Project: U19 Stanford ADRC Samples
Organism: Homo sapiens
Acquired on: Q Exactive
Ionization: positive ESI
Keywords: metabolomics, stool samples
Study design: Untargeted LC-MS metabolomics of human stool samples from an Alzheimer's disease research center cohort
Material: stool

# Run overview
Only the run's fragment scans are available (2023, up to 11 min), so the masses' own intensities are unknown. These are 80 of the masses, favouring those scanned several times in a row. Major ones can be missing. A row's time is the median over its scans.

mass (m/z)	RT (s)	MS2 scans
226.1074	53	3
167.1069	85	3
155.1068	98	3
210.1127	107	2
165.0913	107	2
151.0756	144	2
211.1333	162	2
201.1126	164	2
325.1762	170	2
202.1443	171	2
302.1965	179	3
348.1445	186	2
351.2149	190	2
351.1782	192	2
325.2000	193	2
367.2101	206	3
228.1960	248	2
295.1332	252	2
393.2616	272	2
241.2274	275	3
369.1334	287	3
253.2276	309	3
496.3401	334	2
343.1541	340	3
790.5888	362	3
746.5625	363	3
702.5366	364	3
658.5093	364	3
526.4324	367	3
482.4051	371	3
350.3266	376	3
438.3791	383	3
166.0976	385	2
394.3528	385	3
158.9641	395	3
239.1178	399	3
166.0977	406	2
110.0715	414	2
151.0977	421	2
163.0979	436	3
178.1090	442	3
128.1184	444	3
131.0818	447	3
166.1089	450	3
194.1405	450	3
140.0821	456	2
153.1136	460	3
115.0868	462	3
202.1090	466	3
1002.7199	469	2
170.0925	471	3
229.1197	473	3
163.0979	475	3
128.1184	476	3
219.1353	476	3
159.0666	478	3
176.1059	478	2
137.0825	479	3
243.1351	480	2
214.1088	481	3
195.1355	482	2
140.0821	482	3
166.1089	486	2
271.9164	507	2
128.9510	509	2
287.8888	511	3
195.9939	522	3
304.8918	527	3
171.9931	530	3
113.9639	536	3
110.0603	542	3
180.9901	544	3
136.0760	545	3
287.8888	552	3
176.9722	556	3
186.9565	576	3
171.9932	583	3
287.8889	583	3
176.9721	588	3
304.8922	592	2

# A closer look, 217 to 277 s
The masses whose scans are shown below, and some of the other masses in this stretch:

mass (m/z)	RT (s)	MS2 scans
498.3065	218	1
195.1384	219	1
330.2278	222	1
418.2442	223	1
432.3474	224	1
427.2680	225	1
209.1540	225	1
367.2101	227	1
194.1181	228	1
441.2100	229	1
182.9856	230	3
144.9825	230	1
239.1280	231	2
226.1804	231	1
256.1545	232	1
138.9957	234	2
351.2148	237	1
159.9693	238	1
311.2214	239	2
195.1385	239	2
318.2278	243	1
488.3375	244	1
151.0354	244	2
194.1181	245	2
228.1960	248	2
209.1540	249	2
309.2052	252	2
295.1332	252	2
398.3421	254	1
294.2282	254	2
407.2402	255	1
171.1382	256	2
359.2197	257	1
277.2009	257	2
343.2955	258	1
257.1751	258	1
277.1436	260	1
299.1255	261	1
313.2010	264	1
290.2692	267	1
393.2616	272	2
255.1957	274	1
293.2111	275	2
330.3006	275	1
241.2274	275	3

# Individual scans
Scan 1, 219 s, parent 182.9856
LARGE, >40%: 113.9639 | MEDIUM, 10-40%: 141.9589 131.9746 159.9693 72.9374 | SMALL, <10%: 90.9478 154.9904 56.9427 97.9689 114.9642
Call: Likely inorganic or metal-containing ion. Confidence 0.80.

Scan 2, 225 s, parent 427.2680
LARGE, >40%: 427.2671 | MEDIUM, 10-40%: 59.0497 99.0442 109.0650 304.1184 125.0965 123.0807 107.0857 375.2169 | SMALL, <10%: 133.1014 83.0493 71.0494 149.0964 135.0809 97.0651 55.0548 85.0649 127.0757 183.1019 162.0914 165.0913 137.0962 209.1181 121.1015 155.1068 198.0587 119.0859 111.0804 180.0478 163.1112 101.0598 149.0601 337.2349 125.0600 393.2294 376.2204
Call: A weak lead: MG 18:1;O3, C21H40O7, [M+Na]+. Another ion of the same compound would help confirm this. Confidence 0.53.
Peak assignments:
427.2671: C21H40NaO7+ (precursor)
337.2349: C18H34NaO4+ (C3H6O3 lost)
209.1181: C12H17O3+
183.1019: C10H15O3+
165.0913: C10H13O2+
163.1112: C11H15O+
155.1068: C9H15O2+
149.0964: C10H13O+
149.0601: C9H9O2+
137.0962: C9H13O+
135.0809: C9H11O+
133.1014: C10H13+
127.0757: C7H11O2+
125.0965: C8H13O+
125.0600: C7H9O2+
123.0807: C8H11O+
121.1015: C9H13+
119.0859: C9H11+
111.0804: C7H11O+
109.0650: C7H9O+
107.0857: C8H11+
101.0598: C5H9O2+
99.0442: C5H7O2+
97.0651: C6H9O+
85.0649: C5H9O+
83.0493: C5H7O+
71.0494: C4H7O+
59.0497: C3H7O+
55.0548: C4H7+

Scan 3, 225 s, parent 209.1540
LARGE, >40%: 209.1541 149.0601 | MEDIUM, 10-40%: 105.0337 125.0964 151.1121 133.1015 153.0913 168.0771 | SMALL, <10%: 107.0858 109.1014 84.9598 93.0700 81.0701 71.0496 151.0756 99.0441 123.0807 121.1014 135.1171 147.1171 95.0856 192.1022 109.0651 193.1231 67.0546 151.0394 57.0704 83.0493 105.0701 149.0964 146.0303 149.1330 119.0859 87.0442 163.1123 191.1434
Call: Likely formula C13H20O2 ([M+H]+, ion C13H21O2+). Confidence 0.90.
Peak assignments:
209.1541: C13H21O2+ (precursor)
193.1231: C12H17O2+ (CH4 lost)
191.1434: C13H19O+ (H2O lost)
163.1123: C11H15O+ (C2H6O lost)
153.0913: C9H13O2+ (C4H8 lost)
151.1121: C10H15O+ (C3H6O lost)
151.0756: C9H11O2+ (C4H10 lost)
149.1330: C11H17+ (C2H4O2 lost)
149.0964: C10H13O+ (C3H8O lost)
147.1171: C11H15+ (C2H6O2 lost)
135.1171: C10H15+ (C3H6O2 lost)
133.1015: C10H13+ (C3H8O2 lost)
125.0964: C8H13O+ (C5H8O lost)
123.0807: C8H11O+ (C5H10O lost)
121.1014: C9H13+ (C4H8O2 lost)
119.0859: C9H11+ (C4H10O2 lost)
109.1014: C8H13+
109.0651: C7H9O+
107.0858: C8H11+
105.0701: C8H9+
105.0337: C7H5O+
99.0441: C5H7O2+
95.0856: C7H11+
93.0700: C7H9+
87.0442: C4H7O2+
83.0493: C5H7O+
81.0701: C6H9+
71.0496: C4H7O+
67.0546: C5H7+
57.0704: C4H9+

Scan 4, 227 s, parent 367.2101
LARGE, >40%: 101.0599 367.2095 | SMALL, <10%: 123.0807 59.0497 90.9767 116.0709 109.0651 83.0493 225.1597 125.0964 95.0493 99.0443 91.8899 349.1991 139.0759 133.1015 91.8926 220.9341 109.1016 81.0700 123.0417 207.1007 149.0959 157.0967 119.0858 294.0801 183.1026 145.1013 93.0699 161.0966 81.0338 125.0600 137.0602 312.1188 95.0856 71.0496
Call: Ion formula probably C18H32NaO6+. Confidence 0.73.
Peak assignments:
367.2095: C18H32NaO6+ (precursor)
125.0964: C8H13O+
123.0807: C8H11O+
109.0651: C7H9O+
101.0599: C5H9O2+
95.0493: C6H7O+
83.0493: C5H7O+
59.0497: C3H7O+

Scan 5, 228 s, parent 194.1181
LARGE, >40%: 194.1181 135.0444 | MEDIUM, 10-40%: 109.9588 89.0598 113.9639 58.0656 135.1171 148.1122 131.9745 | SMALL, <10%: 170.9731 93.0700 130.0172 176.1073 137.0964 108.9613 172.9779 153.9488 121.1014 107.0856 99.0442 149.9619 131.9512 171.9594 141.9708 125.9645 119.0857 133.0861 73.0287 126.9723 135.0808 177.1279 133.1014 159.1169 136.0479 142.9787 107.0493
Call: Ion formula probably C11H16NO2+. Confidence 0.52.
Candidates, with the chance of each:
(4-carboxyphenyl)methyl-trimethylazanium, C[N+](C)(C)Cc1ccc(C(=O)O)cc1 as [M]+, p=0.24
1,3-Benzodioxolylbutanamine, CCC(N)Cc1ccc2c(c1)OCO2 as [M+H]+, p=0.08
other, p=0.68
Peak assignments:
194.1181: C11H16NO2+ (precursor)
176.1073: C11H14NO+ (H2O lost)
148.1122: C10H14N+ (CH2O2 lost)
137.0964: C9H13O+ (C2H3NO lost)
135.1171: C10H15+ (CHNO2 lost)
135.0808: C9H11O+ (C2H5NO lost)
135.0444: C8H7O2+ (C3H9N lost)
133.1014: C10H13+ (CH3NO2 lost)
121.1014: C9H13+ (C2H3NO2 lost)
119.0857: C9H11+ (C2H5NO2 lost)
107.0856: C8H11+ (C3H5NO2 lost)
107.0493: C7H7O+ (C4H9NO lost)
99.0442: C5H7O2+ (C6H9N lost)
93.0700: C7H9+
73.0287: C3H5O2+
58.0656: C3H8N+

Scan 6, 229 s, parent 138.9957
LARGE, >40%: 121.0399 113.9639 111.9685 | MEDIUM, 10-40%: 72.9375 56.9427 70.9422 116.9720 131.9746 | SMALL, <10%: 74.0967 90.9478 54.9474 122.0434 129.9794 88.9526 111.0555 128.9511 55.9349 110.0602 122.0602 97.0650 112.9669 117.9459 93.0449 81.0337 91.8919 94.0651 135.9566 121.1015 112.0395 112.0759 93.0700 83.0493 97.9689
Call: Likely inorganic or metal-containing ion. Confidence 0.80.

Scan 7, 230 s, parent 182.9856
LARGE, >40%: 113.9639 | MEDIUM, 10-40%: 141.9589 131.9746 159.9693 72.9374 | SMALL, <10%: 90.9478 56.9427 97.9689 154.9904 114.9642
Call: Likely inorganic or metal-containing ion. Confidence 0.80.

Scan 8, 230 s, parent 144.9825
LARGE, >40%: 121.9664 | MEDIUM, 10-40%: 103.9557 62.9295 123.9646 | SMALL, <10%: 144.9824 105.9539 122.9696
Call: Likely inorganic or metal-containing ion. Confidence 0.80.

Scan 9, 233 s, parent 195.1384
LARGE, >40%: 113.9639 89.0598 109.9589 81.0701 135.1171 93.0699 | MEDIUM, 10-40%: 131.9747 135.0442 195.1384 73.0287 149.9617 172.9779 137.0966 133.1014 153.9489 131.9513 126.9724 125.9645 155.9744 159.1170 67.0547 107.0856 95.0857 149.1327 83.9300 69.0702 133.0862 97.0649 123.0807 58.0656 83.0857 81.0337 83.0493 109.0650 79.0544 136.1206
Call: Ion formula C12H19O2+; adduct and structure open. A better scan would help confirm this. Confidence 0.97.
Peak assignments:
195.1384: C12H19O2+ (precursor)
159.1170: C12H15+ (2 H2O lost)
149.1327: C11H17+ (CH2O2 lost)
137.0966: C9H13O+ (C3H6O lost)
135.1171: C10H15+ (C2H4O2 lost)
133.1014: C10H13+ (C2H6O2 lost)
123.0807: C8H11O+ (C4H8O lost)
109.0650: C7H9O+ (C5H10O lost)
107.0856: C8H11+ (C4H8O2 lost)
97.0649: C6H9O+ (C6H10O lost)
95.0857: C7H11+
93.0699: C7H9+
83.0857: C6H11+
83.0493: C5H7O+
81.0701: C6H9+
81.0337: C5H5O+
79.0544: C6H7+
73.0287: C3H5O2+
69.0702: C5H9+
67.0547: C5H7+

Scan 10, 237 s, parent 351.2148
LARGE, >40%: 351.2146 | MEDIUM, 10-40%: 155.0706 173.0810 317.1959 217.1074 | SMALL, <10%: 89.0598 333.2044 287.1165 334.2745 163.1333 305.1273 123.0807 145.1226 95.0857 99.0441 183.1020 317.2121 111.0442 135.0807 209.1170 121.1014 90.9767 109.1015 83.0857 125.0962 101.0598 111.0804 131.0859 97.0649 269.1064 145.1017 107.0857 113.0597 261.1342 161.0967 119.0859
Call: Ion formula probably C18H32NaO5+. The call may need more than this one scan. Confidence 0.51.
Peak assignments:
351.2146: C18H32NaO5+ (precursor)
333.2044: C18H30NaO4+ (H2O lost)
217.1074: C10H17O5+
209.1170: C12H17O3+
183.1020: C10H15O3+
173.0810: C8H13O4+
163.1333: C8H19O3+
161.0967: C11H13O+
155.0706: C8H11O3+
145.1226: C8H17O2+
145.1017: C11H13+
135.0807: C9H11O+
131.0859: C10H11+
125.0962: C8H13O+
123.0807: C8H11O+
121.1014: C9H13+
119.0859: C9H11+
113.0597: C6H9O2+
111.0804: C7H11O+
111.0442: C6H7O2+
109.1015: C8H13+
107.0857: C8H11+
101.0598: C5H9O2+
99.0441: C5H7O2+
97.0649: C6H9O+
95.0857: C7H11+
83.0857: C6H11+

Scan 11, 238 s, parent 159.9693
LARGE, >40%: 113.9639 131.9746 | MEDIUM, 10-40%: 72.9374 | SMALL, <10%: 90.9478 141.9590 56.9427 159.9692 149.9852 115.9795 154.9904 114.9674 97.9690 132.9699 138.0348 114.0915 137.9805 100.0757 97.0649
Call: Likely inorganic or metal-containing ion. Confidence 0.80.

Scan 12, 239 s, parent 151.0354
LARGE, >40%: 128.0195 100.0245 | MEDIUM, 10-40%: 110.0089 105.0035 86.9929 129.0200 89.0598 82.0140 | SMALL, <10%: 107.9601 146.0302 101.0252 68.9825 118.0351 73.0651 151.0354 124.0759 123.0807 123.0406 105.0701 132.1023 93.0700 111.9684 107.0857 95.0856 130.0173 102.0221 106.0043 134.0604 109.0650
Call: Reads as magnesium adduct ion (MgC5H7N2O2+). Confidence 0.79.

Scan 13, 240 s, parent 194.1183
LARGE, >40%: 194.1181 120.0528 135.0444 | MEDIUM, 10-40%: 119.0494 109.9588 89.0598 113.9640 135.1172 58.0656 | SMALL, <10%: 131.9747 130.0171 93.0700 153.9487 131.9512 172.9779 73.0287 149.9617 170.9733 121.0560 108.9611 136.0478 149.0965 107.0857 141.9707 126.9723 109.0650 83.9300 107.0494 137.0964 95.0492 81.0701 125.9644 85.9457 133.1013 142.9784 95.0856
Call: Likely formula C11H15NO2 ([M+H]+, ion C11H16NO2+). A better scan would help confirm this. Confidence 0.75.
Peak assignments:
194.1181: C11H16NO2+ (precursor)
149.0965: C10H13O+ (CH3NO lost)
137.0964: C9H13O+ (C2H3NO lost)
135.1172: C10H15+ (CHNO2 lost)
135.0444: C8H7O2+ (C3H9N lost)
133.1013: C10H13+ (CH3NO2 lost)
119.0494: C8H7O+ (C3H9NO lost)
109.0650: C7H9O+ (C4H7NO lost)
107.0857: C8H11+ (C3H5NO2 lost)
107.0494: C7H7O+ (C4H9NO lost)
95.0856: C7H11+ (C4H5NO2 lost)
95.0492: C6H7O+ (C5H9NO lost)
93.0700: C7H9+
81.0701: C6H9+
73.0287: C3H5O2+
58.0656: C3H8N+

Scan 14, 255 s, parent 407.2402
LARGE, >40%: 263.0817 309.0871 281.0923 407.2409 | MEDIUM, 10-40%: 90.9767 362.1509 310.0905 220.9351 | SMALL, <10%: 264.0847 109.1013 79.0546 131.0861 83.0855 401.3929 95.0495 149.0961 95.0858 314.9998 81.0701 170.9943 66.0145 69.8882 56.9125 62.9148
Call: Fragments with one fitting formula: 149.0961 C10H13O+, 131.0861 C10H11+, 109.1013 C8H13+, 95.0858 C7H11+, 95.0495 C6H7O+, 83.0855 C6H11+, 81.0701 C6H9+, 79.0546 C6H7+.

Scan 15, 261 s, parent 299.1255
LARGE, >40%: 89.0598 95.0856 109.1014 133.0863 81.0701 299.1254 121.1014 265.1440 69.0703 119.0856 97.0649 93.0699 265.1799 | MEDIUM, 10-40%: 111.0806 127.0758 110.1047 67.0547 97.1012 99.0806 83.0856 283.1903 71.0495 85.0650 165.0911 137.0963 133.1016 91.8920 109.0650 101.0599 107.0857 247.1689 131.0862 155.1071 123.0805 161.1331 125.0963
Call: Ion formula probably C16H20NaO4+. Another ion of the same compound would help confirm this. Confidence 0.88.
Peak assignments:
299.1254: C16H20NaO4+ (precursor)
165.0911: C10H13O2+
161.1331: C12H17+
155.1071: C9H15O2+
137.0963: C9H13O+
133.1016: C10H13+
131.0862: C10H11+
127.0758: C7H11O2+
125.0963: C8H13O+
123.0805: C8H11O+
121.1014: C9H13+
119.0856: C9H11+
111.0806: C7H11O+
109.1014: C8H13+
109.0650: C7H9O+
107.0857: C8H11+
101.0599: C5H9O2+
99.0806: C6H11O+
97.1012: C7H13+
97.0649: C6H9O+
95.0856: C7H11+
93.0699: C7H9+
85.0650: C5H9O+
83.0856: C6H11+
81.0701: C6H9+
71.0495: C4H7O+
69.0703: C5H9+
67.0547: C5H7+

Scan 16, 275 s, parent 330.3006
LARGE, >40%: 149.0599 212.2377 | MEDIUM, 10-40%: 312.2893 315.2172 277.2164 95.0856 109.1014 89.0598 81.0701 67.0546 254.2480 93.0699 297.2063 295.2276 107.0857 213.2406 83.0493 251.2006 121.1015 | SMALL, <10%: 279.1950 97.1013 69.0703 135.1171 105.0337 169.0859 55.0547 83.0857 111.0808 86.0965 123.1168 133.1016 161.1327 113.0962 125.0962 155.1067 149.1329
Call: Likely formula C19H39NO3 ([M+H]+, ion C19H40NO3+). Confidence 0.74.
Peak assignments:
312.2893: C19H38NO2+ (H2O lost)
254.2480: C16H32NO+ (C3H8O2 lost)
212.2377: C14H30N+
161.1327: C12H17+
155.1067: C9H15O2+
149.1329: C11H17+
135.1171: C10H15+
133.1016: C10H13+
125.0962: C8H13O+
123.1168: C9H15+
121.1015: C9H13+
113.0962: C7H13O+
111.0808: C7H11O+
109.1014: C8H13+
107.0857: C8H11+
97.1013: C7H13+
95.0856: C7H11+
93.0699: C7H9+
86.0965: C5H12N+
83.0857: C6H11+
83.0493: C5H7O+
81.0701: C6H9+
69.0703: C5H9+
67.0546: C5H7+
55.0547: C4H7+

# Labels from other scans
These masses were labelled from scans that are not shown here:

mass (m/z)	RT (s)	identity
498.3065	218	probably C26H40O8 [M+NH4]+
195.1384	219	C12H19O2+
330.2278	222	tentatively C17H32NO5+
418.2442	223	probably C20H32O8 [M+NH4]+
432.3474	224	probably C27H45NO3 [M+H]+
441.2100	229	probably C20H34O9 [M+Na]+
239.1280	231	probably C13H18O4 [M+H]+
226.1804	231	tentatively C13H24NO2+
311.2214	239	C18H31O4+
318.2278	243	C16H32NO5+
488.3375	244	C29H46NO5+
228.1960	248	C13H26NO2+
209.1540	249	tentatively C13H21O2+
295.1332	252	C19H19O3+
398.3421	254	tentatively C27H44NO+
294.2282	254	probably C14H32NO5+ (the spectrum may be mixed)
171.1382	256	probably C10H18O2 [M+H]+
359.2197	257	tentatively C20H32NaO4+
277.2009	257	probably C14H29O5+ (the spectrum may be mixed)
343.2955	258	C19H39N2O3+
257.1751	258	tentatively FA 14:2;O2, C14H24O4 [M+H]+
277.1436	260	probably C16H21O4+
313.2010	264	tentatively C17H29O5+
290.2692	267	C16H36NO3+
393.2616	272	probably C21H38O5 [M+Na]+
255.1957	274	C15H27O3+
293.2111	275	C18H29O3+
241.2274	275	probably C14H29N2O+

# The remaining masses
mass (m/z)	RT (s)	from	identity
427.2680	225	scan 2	tentatively MG 18:1;O3, C21H40O7 [M+Na]+
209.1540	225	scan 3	probably C13H20O2 [M+H]+
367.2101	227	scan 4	tentatively C18H32NaO6+
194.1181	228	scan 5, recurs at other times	tentatively C11H16NO2+ (perhaps background, or a peak's tail)
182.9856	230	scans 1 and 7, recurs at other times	probably an inorganic or metal-containing ion (perhaps background, or a peak's tail)
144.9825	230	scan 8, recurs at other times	probably an inorganic or metal-containing ion (perhaps background, or a peak's tail)
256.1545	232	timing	probably [M+NH4]+ of the molecule that gives 239.1280 (C13H18O4)
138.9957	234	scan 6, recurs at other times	probably an inorganic or metal-containing ion (perhaps background, or a peak's tail)
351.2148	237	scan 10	tentatively C18H32NaO5+
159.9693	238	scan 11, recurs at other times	probably an inorganic or metal-containing ion (perhaps background, or a peak's tail)
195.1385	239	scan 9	probably C12H19O2+
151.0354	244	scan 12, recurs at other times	probably a magnesium adduct ion (perhaps background, or a peak's tail)
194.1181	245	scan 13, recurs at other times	probably C11H15NO2 [M+H]+ (perhaps background, or a peak's tail)
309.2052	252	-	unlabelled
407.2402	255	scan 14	unlabelled
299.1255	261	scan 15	tentatively C16H20NaO4+
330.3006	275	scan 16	probably C19H39NO3 [M+H]+

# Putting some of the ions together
- At 231 s, 2 masses probably come from one molecule, C13H18O4: 239.1280 [M+H]+ and 256.1545 [M+NH4]+.